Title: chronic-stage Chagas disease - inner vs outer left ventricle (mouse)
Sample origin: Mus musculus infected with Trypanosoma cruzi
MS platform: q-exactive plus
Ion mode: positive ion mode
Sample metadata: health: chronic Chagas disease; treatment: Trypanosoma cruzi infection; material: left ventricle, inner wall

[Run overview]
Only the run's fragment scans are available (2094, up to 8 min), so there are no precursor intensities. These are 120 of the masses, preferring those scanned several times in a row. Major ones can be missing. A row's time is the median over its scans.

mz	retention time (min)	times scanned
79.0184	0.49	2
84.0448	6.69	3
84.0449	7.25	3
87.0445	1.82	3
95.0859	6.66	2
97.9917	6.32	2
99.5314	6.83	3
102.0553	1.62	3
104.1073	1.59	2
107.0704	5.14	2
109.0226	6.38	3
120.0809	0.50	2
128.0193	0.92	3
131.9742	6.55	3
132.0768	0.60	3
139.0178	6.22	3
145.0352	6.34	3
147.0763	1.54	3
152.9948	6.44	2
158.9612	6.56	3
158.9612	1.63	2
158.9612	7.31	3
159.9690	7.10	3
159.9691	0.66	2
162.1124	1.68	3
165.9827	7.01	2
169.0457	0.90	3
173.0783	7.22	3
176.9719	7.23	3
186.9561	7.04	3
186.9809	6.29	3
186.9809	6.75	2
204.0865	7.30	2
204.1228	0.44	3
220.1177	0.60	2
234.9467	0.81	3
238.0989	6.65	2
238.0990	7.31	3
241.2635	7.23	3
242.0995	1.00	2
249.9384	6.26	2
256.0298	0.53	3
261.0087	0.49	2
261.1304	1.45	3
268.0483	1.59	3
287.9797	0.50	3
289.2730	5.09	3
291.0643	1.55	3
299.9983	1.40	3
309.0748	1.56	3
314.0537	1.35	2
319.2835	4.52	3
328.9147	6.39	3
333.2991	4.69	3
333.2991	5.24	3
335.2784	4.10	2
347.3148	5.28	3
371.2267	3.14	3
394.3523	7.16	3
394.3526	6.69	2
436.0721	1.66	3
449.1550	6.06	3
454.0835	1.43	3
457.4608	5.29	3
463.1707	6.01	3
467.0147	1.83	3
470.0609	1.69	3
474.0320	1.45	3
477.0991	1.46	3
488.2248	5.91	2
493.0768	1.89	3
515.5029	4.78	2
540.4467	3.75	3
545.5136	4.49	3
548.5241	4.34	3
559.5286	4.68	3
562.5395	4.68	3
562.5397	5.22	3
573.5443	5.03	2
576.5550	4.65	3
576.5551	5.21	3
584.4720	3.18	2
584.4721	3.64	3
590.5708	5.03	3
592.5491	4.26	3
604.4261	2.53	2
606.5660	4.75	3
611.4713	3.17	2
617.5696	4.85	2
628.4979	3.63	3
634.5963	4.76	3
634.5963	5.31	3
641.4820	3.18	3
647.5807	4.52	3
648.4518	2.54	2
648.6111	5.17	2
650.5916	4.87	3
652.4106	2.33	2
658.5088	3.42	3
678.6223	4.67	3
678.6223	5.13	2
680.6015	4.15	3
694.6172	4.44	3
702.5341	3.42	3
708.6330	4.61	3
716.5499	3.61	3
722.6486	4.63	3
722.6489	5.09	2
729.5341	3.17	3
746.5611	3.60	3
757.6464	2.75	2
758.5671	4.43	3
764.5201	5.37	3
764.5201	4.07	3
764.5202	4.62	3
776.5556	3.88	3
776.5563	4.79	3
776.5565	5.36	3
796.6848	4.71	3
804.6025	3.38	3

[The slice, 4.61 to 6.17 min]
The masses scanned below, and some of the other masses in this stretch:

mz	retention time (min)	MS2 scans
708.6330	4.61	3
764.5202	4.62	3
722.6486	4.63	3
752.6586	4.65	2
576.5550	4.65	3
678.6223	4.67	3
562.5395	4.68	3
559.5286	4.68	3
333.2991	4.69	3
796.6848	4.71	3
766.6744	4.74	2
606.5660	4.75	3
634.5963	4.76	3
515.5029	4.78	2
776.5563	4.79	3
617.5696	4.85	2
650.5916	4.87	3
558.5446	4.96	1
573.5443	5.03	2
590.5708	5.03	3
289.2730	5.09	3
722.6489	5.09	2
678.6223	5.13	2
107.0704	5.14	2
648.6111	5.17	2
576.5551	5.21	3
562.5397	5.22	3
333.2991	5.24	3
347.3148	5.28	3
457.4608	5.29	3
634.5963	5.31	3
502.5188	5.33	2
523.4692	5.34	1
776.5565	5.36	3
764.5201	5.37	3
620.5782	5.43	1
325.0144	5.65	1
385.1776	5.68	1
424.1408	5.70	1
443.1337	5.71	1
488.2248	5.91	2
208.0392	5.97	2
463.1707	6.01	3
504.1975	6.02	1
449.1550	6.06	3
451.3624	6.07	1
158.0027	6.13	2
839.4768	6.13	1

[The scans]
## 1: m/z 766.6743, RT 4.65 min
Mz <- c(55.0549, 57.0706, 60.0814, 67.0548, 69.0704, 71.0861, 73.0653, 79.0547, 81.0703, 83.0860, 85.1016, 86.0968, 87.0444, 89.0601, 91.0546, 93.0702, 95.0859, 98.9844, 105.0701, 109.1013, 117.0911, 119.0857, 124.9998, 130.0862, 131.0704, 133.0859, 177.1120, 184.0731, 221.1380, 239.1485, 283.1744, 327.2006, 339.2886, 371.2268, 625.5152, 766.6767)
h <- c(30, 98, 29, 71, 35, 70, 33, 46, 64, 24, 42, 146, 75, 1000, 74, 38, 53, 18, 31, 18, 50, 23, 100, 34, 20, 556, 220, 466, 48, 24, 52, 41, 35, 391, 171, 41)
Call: Low-mass fragments fit 117.0911 C6H13O2+, 95.0859 C7H11+, 91.0546 C7H7+, 89.0601 C4H9O2+, 87.0444 C4H7O2+, 86.0968 C5H12N+, 81.0703 C6H9+, 71.0861 C5H11+, 67.0548 C5H7+, 57.0706 C4H9+. Often a marker: 89.0601 (polyethylene glycol unit); isomers are possible. Formula: undetermined. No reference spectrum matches.

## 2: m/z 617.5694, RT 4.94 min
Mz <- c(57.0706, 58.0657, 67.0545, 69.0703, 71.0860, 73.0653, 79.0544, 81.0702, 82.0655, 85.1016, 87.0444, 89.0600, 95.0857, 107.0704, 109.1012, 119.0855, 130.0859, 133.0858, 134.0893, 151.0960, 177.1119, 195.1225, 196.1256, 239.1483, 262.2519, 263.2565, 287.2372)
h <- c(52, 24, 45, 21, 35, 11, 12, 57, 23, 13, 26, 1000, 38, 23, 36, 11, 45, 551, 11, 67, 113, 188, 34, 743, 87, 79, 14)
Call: Low-mass fragments fit 89.0600 C4H9O2+, 81.0702 C6H9+, 57.0706 C4H9+. Often a marker: 89.0600 (polyethylene glycol unit); isomers are possible. Formula: undetermined. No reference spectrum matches.

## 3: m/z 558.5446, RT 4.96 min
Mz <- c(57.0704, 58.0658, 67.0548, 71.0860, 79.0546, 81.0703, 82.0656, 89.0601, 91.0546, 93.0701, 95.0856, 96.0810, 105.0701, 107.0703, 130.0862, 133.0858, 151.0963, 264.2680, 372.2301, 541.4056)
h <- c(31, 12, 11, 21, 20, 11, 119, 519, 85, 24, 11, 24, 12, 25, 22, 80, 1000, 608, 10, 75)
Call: Best ion formula, uncertain: C34H72NO4+. Another ion of the same compound would help confirm this.
Fragment ions:
264.2680 C18H34N+
151.0963 C6H15O4+
91.0546 C7H7+
82.0656 C5H8N+

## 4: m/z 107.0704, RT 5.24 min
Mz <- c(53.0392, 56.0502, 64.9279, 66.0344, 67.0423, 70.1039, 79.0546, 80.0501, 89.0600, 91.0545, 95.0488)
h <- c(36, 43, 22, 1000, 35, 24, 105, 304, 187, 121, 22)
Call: Neutral losses: H2O to 89.0600. Low-mass fragments fit 89.0600 C4H9O2+. Often a marker: 89.0600 (polyethylene glycol unit); isomers are possible. Formula: undetermined. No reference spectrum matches.

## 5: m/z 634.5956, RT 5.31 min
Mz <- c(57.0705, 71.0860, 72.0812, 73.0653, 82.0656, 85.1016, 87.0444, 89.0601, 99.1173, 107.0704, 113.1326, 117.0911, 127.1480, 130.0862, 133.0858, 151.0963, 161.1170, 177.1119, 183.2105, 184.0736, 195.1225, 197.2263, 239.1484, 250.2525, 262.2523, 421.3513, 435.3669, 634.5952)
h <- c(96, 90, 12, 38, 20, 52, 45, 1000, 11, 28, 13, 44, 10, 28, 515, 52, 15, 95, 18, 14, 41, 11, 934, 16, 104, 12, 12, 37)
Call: Low-mass fragments fit 89.0601 C4H9O2+, 85.1016 C6H13+, 71.0860 C5H11+, 57.0705 C4H9+. Often a marker: 89.0601 (polyethylene glycol unit); isomers are possible. Formula: undetermined. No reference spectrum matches.

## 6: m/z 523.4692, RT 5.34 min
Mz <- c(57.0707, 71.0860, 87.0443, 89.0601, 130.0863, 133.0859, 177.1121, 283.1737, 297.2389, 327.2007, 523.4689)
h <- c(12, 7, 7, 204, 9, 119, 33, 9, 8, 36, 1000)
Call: Likely formula C31H64O4 ([M+Na]+, ion C31H64NaO4+). Class: Organooxygen compounds. Another ion of the same compound would help confirm this.
Fragment ions:
523.4689 C31H64NaO4+ (precursor)
57.0707 C4H9+

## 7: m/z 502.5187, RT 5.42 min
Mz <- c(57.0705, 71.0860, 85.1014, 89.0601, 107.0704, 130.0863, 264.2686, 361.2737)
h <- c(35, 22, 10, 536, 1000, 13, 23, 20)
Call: Low-mass fragments fit 107.0704 C4H11O3+, 89.0601 C4H9O2+. Often a marker: 89.0601 (polyethylene glycol unit); isomers are possible. Formula: undetermined. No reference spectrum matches.

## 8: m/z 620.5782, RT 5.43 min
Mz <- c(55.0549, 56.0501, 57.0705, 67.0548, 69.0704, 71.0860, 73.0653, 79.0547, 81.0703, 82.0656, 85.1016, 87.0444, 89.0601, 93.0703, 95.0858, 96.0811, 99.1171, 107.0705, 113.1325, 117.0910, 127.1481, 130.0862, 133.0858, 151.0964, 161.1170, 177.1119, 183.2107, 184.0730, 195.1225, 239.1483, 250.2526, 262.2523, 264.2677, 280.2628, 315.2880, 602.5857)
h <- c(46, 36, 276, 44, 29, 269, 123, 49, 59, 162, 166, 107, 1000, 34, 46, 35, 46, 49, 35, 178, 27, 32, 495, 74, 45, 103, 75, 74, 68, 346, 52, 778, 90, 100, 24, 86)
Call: Low-mass fragments fit 117.0910 C6H13O2+, 89.0601 C4H9O2+, 87.0444 C4H7O2+, 85.1016 C6H13+, 82.0656 C5H8N+, 81.0703 C6H9+, 73.0653 C4H9O+, 71.0860 C5H11+, 57.0705 C4H9+. Often a marker: 89.0601 (polyethylene glycol unit); isomers are possible. Formula: undetermined. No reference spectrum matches.

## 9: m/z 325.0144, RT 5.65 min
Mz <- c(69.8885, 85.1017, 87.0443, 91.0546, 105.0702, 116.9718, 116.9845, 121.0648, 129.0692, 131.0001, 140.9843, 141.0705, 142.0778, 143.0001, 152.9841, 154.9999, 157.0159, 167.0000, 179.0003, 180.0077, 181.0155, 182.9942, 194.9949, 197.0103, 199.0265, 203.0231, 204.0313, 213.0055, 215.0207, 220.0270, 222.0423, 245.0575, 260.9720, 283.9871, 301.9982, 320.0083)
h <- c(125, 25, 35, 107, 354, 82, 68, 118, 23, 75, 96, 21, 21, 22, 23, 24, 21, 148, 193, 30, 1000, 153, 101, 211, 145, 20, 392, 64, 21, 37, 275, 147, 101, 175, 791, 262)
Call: Neutral losses: SO3 to 245.0575. Low-mass fragments fit 105.0702 C8H9+, 91.0546 C7H7+. Formula: undetermined. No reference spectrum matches.

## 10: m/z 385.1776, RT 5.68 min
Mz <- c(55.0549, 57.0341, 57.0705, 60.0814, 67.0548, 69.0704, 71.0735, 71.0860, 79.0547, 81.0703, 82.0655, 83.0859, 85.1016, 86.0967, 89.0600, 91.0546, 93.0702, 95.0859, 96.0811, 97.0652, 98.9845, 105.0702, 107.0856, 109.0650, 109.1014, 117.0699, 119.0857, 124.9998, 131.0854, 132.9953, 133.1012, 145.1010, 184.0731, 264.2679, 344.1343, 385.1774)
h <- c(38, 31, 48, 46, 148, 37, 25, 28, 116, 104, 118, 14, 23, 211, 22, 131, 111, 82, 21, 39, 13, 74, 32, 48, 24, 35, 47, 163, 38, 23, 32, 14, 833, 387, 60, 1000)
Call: Low-mass fragments fit 119.0857 C9H11+, 109.0650 C7H9O+, 105.0702 C8H9+, 95.0859 C7H11+, 93.0702 C7H9+, 91.0546 C7H7+, 86.0967 C5H12N+, 82.0655 C5H8N+, 81.0703 C6H9+, 79.0547 C6H7+, 67.0548 C5H7+, 60.0814 C3H10N+, 57.0705 C4H9+. Often a marker: 91.0546 (benzyl or tropylium); isomers are possible. Formula: undetermined. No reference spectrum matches.

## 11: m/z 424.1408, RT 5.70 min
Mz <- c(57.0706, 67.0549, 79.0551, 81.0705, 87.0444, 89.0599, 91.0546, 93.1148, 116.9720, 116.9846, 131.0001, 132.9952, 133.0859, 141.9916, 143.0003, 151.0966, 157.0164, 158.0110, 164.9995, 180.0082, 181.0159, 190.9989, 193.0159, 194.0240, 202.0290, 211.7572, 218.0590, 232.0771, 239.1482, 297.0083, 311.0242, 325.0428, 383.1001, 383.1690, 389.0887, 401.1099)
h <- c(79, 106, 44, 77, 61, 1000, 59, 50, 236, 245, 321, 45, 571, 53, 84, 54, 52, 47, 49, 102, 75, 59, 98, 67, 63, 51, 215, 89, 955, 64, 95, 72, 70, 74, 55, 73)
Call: Low-mass fragments fit 91.0546 C7H7+, 89.0599 C4H9O2+, 87.0444 C4H7O2+, 81.0705 C6H9+, 67.0549 C5H7+, 57.0706 C4H9+. Often a marker: 89.0599 (polyethylene glycol unit); isomers are possible. Formula: undetermined. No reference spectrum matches.

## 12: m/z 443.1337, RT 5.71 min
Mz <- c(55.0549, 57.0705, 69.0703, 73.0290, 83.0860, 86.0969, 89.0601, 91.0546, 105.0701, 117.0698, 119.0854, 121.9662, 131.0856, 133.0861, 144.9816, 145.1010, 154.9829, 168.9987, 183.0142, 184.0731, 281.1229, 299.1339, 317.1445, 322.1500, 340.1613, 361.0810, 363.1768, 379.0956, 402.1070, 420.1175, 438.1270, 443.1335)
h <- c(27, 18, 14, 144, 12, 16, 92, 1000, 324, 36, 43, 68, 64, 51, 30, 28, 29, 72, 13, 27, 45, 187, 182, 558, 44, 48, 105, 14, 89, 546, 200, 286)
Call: Neutral losses: SO3 to 363.1768. Low-mass fragments fit 131.0856 C10H11+, 105.0701 C8H9+, 91.0546 C7H7+, 89.0601 C4H9O2+, 73.0290 C3H5O2+. Often a marker: 91.0546 (benzyl or tropylium); isomers are possible. Formula: undetermined. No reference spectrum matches.

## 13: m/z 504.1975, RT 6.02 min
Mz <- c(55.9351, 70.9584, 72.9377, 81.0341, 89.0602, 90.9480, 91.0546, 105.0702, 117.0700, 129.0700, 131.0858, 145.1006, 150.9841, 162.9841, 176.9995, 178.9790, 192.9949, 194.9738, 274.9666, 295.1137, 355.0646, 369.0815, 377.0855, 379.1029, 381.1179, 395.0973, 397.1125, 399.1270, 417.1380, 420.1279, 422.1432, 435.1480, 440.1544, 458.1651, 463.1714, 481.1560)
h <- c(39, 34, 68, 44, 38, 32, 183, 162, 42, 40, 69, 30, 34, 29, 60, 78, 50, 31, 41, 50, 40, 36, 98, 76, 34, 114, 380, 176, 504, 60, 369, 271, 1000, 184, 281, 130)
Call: Low-mass fragments fit 131.0858 C10H11+, 105.0702 C8H9+, 91.0546 C7H7+. Often a marker: 91.0546 (benzyl or tropylium); isomers are possible. Formula: undetermined. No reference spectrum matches.

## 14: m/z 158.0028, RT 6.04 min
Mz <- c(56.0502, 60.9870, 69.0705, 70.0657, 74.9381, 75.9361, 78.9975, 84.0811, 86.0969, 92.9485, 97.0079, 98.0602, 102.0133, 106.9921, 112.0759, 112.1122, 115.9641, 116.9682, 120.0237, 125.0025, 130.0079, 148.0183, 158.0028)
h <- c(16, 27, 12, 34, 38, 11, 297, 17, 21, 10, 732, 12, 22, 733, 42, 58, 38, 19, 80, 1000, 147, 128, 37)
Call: Neutral losses: CO to 130.0079. Formula: undetermined. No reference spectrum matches.

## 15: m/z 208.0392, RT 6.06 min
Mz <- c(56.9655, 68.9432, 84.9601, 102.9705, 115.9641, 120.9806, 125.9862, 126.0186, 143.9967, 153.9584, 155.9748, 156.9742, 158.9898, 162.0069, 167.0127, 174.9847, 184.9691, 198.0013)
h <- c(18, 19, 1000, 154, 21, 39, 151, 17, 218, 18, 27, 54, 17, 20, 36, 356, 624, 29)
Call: Reads as inorganic or metal-containing ion.

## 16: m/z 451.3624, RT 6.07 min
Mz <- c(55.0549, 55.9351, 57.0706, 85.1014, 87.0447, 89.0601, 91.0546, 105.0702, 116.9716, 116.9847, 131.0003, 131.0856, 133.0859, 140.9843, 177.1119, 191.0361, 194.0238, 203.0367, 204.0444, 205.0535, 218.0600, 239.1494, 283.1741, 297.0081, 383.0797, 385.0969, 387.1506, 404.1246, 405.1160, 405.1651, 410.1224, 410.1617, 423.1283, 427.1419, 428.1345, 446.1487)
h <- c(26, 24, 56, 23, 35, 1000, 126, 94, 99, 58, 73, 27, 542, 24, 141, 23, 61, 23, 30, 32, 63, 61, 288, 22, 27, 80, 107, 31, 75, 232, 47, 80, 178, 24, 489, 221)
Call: Likely formula C24H50O7 ([M+H]+, ion C24H51O7+). A better scan would help confirm this.
Fragment ions:
239.1494 C10H23O6+
105.0702 C8H9+
91.0546 C7H7+
57.0706 C4H9+
Chance of each structure for C24H50O7 [M+H]+:
Hexaethylene glycol monododecyl ether, CCCCCCCCCCCCOCCOCCOCCOCCOCCOCCO 0.20
CC(C)CC(C)CC(CC(C)C)OCCOCCOCCOCCOCCOCCO 0.05
CCCCCCCC(CCCC)OCCOCCOCCOCCOCCOCCO 0.03
CCCCCCCCOCCOCCOCCOCCOCCOCCCCCCO 0.03
CCCCCCCCCCCCCOCC(O)COCCOCCOCCOCCO 0.03
other 0.66

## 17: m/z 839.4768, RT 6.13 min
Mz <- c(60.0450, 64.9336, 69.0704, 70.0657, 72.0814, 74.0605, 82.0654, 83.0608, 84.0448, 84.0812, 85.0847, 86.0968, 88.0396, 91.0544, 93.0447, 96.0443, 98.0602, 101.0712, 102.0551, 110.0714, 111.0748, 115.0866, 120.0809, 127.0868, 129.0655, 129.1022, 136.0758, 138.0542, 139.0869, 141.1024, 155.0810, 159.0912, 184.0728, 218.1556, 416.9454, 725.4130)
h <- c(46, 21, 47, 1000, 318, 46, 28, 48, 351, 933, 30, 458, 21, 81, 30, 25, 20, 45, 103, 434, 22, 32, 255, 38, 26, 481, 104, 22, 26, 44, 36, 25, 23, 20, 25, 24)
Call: Low-mass fragments fit 136.0758 C8H10NO+, 120.0809 C8H10N+, 110.0714 C5H8N3+, 102.0551 C4H8NO2+, 91.0544 C7H7+, 86.0968 C5H12N+, 84.0812 C5H10N+, 84.0448 C4H6NO+, 72.0814 C4H10N+, 70.0657 C4H8N+. Often a marker: 120.0809 (phenylalanine immonium), 110.0714 (histidine immonium), 84.0812 (lysine or pipecolate immonium); isomers are possible. Formula: undetermined. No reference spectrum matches.

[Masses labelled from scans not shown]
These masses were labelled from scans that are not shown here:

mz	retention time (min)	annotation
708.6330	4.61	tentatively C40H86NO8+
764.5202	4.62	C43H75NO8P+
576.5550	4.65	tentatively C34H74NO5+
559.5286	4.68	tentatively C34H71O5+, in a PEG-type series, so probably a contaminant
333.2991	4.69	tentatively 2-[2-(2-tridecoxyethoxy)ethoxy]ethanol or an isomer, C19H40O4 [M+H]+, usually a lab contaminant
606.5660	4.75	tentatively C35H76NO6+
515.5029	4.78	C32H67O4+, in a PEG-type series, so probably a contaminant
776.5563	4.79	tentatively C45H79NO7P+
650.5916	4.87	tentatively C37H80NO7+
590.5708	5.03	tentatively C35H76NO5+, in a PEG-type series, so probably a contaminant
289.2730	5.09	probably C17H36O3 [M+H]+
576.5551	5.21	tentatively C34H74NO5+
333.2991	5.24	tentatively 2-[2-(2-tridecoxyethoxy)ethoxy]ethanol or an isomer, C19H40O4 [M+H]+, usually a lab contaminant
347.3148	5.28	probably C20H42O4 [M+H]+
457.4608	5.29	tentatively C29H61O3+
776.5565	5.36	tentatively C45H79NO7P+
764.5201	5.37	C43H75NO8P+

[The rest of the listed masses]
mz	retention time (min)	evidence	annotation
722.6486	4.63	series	likely an ethoxylated polymer, one of a series with steps of C2H4O
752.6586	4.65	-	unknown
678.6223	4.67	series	likely an ethoxylated polymer, one of a series with steps of C2H4O
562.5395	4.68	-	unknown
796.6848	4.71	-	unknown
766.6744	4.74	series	likely an ethoxylated polymer, one of a series with steps of C2H4O
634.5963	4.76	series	likely an ethoxylated polymer, one of a series with steps of C2H4O
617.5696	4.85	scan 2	unknown
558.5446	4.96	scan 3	tentatively C34H72NO4+
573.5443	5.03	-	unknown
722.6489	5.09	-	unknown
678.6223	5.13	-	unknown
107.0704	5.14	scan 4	unknown
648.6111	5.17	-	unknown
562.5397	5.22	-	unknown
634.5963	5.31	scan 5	unknown
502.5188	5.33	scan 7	unknown
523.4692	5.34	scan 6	probably C31H64O4 [M+Na]+
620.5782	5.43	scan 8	unknown
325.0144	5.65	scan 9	unknown
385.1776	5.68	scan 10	unknown
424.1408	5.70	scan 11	unknown
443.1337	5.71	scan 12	unknown
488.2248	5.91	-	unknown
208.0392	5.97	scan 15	probably an inorganic or metal-containing ion
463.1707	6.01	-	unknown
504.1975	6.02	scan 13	unknown
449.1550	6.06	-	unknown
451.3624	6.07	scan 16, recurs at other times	probably C24H50O7 [M+H]+ (perhaps background, or a peak's tail)
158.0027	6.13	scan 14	unknown
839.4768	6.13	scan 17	unknown